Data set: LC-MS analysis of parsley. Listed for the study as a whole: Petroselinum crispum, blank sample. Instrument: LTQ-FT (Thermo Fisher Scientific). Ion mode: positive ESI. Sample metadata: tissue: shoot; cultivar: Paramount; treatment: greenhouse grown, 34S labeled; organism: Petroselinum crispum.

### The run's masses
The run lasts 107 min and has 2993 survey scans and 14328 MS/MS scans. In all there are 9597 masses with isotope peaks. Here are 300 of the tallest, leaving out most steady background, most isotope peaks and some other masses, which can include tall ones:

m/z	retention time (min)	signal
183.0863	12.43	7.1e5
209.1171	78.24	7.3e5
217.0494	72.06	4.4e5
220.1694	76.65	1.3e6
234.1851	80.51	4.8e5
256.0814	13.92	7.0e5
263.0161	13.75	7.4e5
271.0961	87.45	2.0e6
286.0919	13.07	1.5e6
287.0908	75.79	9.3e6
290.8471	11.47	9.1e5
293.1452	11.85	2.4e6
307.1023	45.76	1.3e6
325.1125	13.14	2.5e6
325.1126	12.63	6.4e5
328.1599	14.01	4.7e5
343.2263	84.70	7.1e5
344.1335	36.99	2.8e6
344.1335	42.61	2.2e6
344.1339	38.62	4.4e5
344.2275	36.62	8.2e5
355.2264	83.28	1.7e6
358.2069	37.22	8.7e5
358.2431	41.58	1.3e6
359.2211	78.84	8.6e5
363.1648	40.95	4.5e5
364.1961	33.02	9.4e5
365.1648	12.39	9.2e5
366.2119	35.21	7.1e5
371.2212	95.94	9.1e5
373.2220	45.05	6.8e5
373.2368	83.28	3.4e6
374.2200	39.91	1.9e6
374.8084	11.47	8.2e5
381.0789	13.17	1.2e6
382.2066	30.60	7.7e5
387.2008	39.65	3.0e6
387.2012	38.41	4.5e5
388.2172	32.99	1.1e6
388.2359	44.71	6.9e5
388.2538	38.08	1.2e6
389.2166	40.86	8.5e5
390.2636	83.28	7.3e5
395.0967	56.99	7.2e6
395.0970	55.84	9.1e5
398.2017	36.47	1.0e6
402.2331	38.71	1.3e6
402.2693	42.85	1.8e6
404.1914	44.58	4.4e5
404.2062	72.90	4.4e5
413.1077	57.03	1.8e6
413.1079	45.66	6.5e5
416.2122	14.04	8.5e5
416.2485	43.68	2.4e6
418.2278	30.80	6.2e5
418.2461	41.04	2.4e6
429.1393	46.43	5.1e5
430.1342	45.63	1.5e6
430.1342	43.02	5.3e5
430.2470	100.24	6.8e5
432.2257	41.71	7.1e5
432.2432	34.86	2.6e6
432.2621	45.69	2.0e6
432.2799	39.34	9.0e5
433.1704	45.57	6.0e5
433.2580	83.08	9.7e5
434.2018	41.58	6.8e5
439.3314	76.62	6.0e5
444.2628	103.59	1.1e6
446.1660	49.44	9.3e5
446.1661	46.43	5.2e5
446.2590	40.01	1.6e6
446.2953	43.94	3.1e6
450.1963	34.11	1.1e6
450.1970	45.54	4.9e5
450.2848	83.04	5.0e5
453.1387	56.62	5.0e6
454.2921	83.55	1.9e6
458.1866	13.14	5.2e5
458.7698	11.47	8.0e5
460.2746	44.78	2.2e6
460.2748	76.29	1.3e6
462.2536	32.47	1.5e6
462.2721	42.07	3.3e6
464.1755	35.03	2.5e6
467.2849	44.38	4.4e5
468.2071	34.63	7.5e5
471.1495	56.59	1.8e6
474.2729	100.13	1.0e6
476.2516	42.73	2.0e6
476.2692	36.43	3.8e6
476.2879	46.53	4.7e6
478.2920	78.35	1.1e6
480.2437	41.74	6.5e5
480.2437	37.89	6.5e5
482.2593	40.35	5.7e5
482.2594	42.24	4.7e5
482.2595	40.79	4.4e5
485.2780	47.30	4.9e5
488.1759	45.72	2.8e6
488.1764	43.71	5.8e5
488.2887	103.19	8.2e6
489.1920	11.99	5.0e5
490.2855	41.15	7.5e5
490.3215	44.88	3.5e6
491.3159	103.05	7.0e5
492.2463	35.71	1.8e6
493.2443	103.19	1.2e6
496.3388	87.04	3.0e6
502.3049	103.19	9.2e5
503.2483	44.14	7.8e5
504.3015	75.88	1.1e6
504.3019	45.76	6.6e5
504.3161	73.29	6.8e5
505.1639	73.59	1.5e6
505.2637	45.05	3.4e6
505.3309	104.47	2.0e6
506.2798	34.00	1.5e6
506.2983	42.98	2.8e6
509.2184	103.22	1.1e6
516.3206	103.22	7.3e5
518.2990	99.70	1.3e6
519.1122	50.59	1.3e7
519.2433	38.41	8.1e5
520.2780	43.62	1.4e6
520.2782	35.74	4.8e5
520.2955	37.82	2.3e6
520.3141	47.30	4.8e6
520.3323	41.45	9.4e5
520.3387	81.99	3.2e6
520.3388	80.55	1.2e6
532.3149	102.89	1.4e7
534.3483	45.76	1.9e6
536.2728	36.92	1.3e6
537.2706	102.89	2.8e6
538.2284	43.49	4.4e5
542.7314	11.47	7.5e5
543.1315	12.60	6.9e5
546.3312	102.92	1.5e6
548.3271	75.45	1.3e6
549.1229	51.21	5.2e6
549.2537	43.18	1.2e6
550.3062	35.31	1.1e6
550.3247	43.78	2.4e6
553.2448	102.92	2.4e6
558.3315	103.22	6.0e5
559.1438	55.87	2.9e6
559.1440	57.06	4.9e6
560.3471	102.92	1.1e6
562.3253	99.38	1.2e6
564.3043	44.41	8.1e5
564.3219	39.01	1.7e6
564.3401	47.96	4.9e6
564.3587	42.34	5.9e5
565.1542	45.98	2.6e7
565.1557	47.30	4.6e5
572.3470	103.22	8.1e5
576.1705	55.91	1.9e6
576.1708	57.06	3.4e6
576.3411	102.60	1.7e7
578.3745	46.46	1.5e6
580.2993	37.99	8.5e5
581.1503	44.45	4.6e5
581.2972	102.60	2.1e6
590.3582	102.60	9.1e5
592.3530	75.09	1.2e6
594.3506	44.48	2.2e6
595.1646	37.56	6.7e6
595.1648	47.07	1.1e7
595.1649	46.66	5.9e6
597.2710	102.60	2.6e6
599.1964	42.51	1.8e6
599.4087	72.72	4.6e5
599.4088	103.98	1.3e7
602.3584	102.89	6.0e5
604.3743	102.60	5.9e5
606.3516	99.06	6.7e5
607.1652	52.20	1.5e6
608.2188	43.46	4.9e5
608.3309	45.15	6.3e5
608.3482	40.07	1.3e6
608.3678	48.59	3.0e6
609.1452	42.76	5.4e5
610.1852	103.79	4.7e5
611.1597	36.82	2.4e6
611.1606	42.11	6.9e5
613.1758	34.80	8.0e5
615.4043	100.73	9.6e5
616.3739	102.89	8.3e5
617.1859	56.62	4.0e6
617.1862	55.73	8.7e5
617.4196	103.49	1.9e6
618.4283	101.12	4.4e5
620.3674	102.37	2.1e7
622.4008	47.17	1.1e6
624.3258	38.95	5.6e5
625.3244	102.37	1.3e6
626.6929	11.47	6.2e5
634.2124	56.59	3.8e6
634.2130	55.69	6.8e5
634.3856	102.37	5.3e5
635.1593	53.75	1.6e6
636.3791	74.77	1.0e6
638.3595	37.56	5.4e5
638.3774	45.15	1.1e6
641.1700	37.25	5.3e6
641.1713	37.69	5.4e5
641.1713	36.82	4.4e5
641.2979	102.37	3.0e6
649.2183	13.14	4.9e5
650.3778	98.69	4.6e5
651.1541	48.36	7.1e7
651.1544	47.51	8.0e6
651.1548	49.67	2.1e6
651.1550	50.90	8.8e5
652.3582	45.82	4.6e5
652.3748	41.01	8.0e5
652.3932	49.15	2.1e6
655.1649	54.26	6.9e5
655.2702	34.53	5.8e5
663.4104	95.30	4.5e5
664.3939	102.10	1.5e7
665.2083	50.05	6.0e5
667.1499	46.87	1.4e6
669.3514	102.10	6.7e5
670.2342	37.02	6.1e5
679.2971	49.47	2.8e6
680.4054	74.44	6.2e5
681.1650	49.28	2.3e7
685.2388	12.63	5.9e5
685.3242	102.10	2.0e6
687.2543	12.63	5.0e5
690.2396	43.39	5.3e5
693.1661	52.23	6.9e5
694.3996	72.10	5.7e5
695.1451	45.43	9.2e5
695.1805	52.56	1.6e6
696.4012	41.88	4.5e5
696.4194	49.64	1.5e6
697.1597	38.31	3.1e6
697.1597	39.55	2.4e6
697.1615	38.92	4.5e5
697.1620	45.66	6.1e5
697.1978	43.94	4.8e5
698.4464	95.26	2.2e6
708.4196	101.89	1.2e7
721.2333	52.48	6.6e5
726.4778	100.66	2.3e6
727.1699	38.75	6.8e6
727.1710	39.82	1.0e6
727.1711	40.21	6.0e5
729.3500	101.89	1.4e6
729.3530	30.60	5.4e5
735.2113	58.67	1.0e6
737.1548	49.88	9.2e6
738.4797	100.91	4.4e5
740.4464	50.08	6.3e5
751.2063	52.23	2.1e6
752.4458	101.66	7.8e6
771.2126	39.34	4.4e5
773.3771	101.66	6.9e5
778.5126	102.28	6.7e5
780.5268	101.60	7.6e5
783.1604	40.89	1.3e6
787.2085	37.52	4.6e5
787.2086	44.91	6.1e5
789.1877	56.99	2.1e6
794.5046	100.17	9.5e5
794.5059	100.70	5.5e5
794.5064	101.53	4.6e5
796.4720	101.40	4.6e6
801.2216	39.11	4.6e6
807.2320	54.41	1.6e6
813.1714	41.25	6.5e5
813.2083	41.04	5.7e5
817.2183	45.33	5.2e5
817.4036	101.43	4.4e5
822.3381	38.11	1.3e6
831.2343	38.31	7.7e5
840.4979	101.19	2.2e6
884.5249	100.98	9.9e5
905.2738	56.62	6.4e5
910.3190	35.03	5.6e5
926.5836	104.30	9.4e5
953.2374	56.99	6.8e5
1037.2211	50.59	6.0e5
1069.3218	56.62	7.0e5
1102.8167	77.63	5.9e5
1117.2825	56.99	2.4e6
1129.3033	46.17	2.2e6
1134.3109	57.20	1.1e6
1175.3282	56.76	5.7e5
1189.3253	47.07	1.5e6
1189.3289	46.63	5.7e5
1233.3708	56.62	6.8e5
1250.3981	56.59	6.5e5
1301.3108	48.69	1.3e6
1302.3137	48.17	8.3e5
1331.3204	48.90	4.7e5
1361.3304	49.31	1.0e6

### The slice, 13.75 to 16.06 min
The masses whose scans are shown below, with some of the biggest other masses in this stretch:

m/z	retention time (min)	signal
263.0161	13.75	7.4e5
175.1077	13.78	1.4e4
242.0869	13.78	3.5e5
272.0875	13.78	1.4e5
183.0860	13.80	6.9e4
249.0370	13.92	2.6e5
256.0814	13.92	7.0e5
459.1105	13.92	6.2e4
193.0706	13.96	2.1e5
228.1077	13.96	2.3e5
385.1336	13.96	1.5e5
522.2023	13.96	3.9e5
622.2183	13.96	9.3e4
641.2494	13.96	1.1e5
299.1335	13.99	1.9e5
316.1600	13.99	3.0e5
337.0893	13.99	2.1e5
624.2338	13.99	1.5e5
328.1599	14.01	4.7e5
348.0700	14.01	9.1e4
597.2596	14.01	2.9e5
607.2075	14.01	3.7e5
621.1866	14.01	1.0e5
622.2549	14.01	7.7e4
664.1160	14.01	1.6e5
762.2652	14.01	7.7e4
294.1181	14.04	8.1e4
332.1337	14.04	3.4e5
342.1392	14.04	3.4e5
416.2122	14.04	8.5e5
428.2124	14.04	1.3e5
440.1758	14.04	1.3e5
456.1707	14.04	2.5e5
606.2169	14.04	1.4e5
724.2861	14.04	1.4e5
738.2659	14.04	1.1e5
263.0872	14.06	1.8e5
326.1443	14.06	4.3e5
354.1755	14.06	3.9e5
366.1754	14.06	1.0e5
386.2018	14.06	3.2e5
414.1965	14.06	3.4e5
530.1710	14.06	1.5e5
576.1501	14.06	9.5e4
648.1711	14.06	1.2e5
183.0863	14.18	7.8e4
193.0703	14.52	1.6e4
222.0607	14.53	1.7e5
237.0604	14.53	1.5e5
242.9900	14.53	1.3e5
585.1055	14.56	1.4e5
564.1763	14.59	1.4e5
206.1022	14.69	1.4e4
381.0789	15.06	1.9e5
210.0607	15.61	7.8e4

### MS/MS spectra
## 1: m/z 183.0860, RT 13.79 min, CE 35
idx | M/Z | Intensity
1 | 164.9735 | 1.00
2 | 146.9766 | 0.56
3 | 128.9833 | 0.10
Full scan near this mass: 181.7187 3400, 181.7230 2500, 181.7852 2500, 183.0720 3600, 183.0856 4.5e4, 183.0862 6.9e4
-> Likely inorganic or metal-containing ion. A better scan would help confirm this.

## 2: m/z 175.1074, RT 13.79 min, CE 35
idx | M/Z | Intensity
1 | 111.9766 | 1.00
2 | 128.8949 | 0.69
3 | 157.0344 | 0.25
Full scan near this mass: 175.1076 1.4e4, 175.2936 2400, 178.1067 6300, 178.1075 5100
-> Ion formula probably C7H15N2O3+. Much of the strong signal is not assigned to this ion.

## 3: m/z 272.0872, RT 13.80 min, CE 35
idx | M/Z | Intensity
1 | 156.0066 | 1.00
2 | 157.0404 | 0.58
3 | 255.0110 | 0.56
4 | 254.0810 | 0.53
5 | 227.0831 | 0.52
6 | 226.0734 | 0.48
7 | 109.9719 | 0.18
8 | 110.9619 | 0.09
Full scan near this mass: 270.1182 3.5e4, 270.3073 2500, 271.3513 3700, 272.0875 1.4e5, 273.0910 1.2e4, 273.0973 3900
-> The ion is C10H14N3O6+. A better scan would help confirm this. Much of the strong signal is not assigned to this ion.

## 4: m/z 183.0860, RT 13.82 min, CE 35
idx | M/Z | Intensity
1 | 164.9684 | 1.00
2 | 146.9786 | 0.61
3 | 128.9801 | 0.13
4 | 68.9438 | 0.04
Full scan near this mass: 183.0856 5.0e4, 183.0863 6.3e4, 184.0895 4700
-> Ion formula probably C6H15O6+. Much of the strong signal is not assigned to this ion.

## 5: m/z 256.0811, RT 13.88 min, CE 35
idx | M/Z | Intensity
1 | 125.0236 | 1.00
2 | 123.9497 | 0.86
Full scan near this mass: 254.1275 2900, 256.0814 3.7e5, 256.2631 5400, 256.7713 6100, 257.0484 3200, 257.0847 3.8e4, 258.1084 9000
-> The ion is C11H14NO6+.
Fragment ions: 125.0236 C6H5O3+ loss of C5H9NO3

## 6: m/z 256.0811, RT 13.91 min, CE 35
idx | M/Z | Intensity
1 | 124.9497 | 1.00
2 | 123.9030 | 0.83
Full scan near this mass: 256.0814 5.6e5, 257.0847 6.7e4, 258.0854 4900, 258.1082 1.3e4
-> Ion formula probably C11H14NO6+. A better scan would help confirm this. Much of the strong signal is not assigned to this ion.

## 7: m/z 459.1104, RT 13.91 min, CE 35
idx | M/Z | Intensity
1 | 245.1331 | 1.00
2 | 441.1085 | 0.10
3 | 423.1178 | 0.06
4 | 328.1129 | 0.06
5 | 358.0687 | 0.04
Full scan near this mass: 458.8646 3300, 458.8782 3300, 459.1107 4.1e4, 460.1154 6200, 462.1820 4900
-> Formula candidates: C23H23O8S+, score 0.09.

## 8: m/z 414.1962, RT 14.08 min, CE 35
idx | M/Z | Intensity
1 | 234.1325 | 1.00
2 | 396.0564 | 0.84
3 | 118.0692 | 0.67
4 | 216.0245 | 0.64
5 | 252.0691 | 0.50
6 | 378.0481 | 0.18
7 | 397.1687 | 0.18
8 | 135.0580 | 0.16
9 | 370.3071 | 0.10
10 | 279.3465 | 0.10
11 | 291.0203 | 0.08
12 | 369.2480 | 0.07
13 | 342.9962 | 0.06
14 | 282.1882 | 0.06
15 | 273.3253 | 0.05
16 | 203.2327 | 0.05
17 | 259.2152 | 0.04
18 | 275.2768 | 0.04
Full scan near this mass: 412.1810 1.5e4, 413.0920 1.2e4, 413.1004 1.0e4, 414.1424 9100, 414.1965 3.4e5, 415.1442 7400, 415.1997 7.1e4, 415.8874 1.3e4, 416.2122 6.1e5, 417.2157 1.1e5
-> Mass differences fit NH3 to 397.1687, C6H12O6 to 234.1325.

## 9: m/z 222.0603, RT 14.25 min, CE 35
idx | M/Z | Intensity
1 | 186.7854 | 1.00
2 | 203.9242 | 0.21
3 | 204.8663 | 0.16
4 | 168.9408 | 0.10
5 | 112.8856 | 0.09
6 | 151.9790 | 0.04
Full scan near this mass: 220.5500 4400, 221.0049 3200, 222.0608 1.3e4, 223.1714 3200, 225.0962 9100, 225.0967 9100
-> Ion formula probably C7H12NO7+. A better scan would help confirm this. Much of the strong signal is not assigned to this ion.

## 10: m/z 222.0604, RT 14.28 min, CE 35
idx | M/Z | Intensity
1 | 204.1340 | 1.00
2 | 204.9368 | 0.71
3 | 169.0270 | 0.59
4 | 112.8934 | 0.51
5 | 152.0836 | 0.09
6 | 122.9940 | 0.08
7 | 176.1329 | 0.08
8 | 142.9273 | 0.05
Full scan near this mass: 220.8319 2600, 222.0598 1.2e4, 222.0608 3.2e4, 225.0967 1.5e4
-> Ion formula probably C7H12NO7+. A better scan would help confirm this. Much of the strong signal is not assigned to this ion.

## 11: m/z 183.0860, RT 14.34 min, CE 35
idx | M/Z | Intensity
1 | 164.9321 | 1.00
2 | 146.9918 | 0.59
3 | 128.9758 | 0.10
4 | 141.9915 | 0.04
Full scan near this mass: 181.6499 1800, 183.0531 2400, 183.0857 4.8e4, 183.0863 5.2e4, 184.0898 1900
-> Ion formula probably C6H15O6+. A better scan would help confirm this. Much of the strong signal is not assigned to this ion. The spectrum may be mixed.

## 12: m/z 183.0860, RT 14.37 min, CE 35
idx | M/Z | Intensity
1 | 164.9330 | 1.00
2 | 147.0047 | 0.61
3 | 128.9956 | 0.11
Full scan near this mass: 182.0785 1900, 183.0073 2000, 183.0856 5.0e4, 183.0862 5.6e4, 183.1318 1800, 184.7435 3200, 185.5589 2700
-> Ion formula probably C6H15O6+. A better scan would help confirm this. Much of the strong signal is not assigned to this ion. The spectrum may be mixed.

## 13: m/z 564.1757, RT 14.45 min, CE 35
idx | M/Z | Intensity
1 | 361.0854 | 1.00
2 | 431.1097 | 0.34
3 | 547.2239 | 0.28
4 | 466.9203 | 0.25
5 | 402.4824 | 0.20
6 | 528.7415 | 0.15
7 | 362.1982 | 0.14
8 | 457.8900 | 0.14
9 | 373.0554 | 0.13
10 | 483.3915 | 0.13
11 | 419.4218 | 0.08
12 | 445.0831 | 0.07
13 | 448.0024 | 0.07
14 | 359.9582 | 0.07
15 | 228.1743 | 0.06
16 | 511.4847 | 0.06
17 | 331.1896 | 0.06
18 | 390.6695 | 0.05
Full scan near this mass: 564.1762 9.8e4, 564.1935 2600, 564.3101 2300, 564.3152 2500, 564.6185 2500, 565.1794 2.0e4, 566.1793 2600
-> No annotation.

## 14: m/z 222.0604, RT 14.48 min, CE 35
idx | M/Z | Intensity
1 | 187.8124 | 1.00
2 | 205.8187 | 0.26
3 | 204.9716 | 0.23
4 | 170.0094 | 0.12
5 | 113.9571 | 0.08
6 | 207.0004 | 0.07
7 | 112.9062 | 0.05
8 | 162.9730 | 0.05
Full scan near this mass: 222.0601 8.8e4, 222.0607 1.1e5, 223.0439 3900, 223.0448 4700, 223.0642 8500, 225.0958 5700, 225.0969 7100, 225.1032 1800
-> Ion formula probably C7H12NO7+. A better scan would help confirm this. Much of the strong signal is not assigned to this ion.

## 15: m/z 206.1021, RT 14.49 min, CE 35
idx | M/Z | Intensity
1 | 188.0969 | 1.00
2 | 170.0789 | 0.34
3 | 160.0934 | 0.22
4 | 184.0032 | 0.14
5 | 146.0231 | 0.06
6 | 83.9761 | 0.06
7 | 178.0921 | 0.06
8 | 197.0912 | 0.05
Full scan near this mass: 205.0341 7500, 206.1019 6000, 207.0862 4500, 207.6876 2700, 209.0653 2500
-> Ion formula probably C8H16NO5+. Much of the strong signal is not assigned to this ion.

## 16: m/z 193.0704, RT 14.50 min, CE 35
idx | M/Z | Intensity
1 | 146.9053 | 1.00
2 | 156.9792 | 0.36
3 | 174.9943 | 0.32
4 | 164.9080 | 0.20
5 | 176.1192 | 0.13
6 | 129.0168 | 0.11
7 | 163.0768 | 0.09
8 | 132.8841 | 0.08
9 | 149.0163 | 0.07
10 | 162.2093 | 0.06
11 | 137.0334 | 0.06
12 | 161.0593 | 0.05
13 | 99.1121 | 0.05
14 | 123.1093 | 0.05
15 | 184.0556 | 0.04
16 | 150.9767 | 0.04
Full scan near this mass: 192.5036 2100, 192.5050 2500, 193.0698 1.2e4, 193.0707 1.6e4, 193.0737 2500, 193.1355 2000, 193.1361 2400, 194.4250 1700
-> Ion formula probably C7H13O6+. A better scan would help confirm this. Much of the strong signal is not assigned to this ion. The spectrum may be mixed.

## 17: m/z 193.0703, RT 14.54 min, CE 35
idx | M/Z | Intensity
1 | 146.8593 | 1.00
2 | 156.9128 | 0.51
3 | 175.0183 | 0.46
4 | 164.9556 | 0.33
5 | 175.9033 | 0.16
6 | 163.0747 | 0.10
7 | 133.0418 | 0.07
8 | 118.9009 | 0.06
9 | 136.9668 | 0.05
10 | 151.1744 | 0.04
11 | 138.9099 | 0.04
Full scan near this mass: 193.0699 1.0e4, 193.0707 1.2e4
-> Ion formula probably C7H13O6+. A better scan would help confirm this. Much of the strong signal is not assigned to this ion.

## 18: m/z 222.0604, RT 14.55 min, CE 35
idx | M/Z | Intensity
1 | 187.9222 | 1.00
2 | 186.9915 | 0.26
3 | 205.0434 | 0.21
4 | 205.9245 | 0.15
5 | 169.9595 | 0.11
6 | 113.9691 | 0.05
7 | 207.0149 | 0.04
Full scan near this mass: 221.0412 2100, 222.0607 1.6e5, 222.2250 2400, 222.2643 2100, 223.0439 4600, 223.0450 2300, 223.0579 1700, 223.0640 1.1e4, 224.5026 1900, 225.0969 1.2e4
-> Ion formula probably C7H12NO7+. A better scan would help confirm this. Much of the strong signal is not assigned to this ion.

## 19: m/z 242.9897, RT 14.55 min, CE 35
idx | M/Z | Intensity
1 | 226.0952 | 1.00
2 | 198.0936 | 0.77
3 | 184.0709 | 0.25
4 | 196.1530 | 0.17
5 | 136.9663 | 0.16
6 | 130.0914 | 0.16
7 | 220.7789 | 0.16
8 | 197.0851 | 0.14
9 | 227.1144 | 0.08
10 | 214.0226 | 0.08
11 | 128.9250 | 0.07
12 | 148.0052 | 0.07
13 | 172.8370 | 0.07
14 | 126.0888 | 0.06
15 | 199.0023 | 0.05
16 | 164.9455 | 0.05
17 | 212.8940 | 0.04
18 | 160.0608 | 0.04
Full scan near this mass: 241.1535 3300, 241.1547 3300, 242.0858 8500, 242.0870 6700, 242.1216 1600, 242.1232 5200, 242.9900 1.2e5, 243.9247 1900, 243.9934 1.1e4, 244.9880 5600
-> Ion formula probably C7H8KO7+. Another ion of the same compound would help confirm this. Much of the strong signal is not assigned to this ion.

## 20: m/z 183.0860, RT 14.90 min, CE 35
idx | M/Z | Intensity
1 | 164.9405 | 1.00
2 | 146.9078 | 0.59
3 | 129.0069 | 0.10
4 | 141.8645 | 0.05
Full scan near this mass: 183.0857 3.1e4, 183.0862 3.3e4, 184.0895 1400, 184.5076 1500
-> Ion formula probably C6H15O6+. Much of the strong signal is not assigned to this ion. The spectrum may be mixed.

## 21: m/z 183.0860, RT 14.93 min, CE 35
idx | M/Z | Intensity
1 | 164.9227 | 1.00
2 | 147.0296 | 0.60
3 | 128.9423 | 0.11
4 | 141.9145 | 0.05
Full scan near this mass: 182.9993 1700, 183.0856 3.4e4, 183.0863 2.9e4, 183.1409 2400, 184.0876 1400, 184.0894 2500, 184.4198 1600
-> The ion is C6H15O6+. A better scan would help confirm this. Much of the strong signal is not assigned to this ion. The spectrum may be mixed.

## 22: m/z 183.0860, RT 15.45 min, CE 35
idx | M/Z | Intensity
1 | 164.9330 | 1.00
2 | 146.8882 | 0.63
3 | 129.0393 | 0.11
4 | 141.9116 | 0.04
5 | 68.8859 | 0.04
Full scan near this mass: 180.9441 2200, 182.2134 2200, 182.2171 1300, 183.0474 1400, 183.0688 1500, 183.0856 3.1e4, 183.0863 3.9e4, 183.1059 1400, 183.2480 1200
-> Ion formula probably C6H15O6+. A better scan would help confirm this. Much of the strong signal is not assigned to this ion.

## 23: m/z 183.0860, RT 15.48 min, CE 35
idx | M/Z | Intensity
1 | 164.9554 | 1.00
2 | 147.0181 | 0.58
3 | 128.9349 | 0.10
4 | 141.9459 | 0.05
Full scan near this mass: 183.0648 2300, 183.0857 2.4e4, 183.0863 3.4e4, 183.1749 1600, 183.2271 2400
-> Ion formula probably C6H15O6+. A better scan would help confirm this. Much of the strong signal is not assigned to this ion.

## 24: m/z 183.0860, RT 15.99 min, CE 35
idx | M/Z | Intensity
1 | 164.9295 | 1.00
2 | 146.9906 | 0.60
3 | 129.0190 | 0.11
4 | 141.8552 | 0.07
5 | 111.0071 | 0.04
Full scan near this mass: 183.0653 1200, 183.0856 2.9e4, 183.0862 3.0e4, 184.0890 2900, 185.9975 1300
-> Ion formula probably C6H15O6+. A better scan would help confirm this. Much of the strong signal is not assigned to this ion. The spectrum may be mixed.

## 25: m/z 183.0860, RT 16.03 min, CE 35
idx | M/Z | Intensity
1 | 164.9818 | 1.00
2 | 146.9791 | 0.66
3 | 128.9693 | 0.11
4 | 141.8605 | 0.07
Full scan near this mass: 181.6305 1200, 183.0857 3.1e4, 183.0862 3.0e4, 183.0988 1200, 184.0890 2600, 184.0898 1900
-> Likely inorganic or metal-containing ion. The spectrum may be mixed.

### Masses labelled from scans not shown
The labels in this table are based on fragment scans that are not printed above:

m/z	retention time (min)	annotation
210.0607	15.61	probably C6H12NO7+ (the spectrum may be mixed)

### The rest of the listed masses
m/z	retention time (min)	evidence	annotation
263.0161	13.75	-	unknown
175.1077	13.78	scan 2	tentatively C7H15N2O3+ (the spectrum may be mixed)
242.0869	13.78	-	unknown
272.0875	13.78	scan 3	probably C10H14N3O6+ (the spectrum may be mixed)
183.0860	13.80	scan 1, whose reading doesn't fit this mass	unknown
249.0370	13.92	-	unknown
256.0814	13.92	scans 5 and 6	C11H14NO6+
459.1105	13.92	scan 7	unknown
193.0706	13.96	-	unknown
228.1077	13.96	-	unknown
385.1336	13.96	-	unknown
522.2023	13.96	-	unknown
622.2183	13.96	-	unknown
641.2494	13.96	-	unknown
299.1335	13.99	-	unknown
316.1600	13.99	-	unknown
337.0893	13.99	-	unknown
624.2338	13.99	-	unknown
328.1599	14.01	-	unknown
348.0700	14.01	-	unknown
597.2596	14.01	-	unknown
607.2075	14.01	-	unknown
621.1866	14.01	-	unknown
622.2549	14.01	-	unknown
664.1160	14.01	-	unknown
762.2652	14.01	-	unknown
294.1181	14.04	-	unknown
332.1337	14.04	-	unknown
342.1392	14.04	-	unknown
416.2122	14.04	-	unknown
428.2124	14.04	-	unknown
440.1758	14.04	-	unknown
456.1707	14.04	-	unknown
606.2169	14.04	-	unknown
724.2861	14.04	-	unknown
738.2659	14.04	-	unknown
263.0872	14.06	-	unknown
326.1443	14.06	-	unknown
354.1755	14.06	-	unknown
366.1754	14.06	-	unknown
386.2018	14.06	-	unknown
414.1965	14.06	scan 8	unknown
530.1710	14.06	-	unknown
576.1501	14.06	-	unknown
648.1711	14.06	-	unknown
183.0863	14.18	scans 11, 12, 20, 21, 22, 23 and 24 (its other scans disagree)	tentatively C6H15O6+ (the spectrum may be mixed)
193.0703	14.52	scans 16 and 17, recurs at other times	tentatively C7H13O6+ (the spectrum may be mixed) (perhaps background, or a peak's tail)
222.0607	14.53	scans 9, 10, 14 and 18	tentatively C7H12NO7+ (the spectrum may be mixed)
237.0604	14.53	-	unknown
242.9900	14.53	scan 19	tentatively C7H8KO7+ (the spectrum may be mixed)
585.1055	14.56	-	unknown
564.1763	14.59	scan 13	unknown
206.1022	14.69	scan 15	tentatively C8H16NO5+ (the spectrum may be mixed)
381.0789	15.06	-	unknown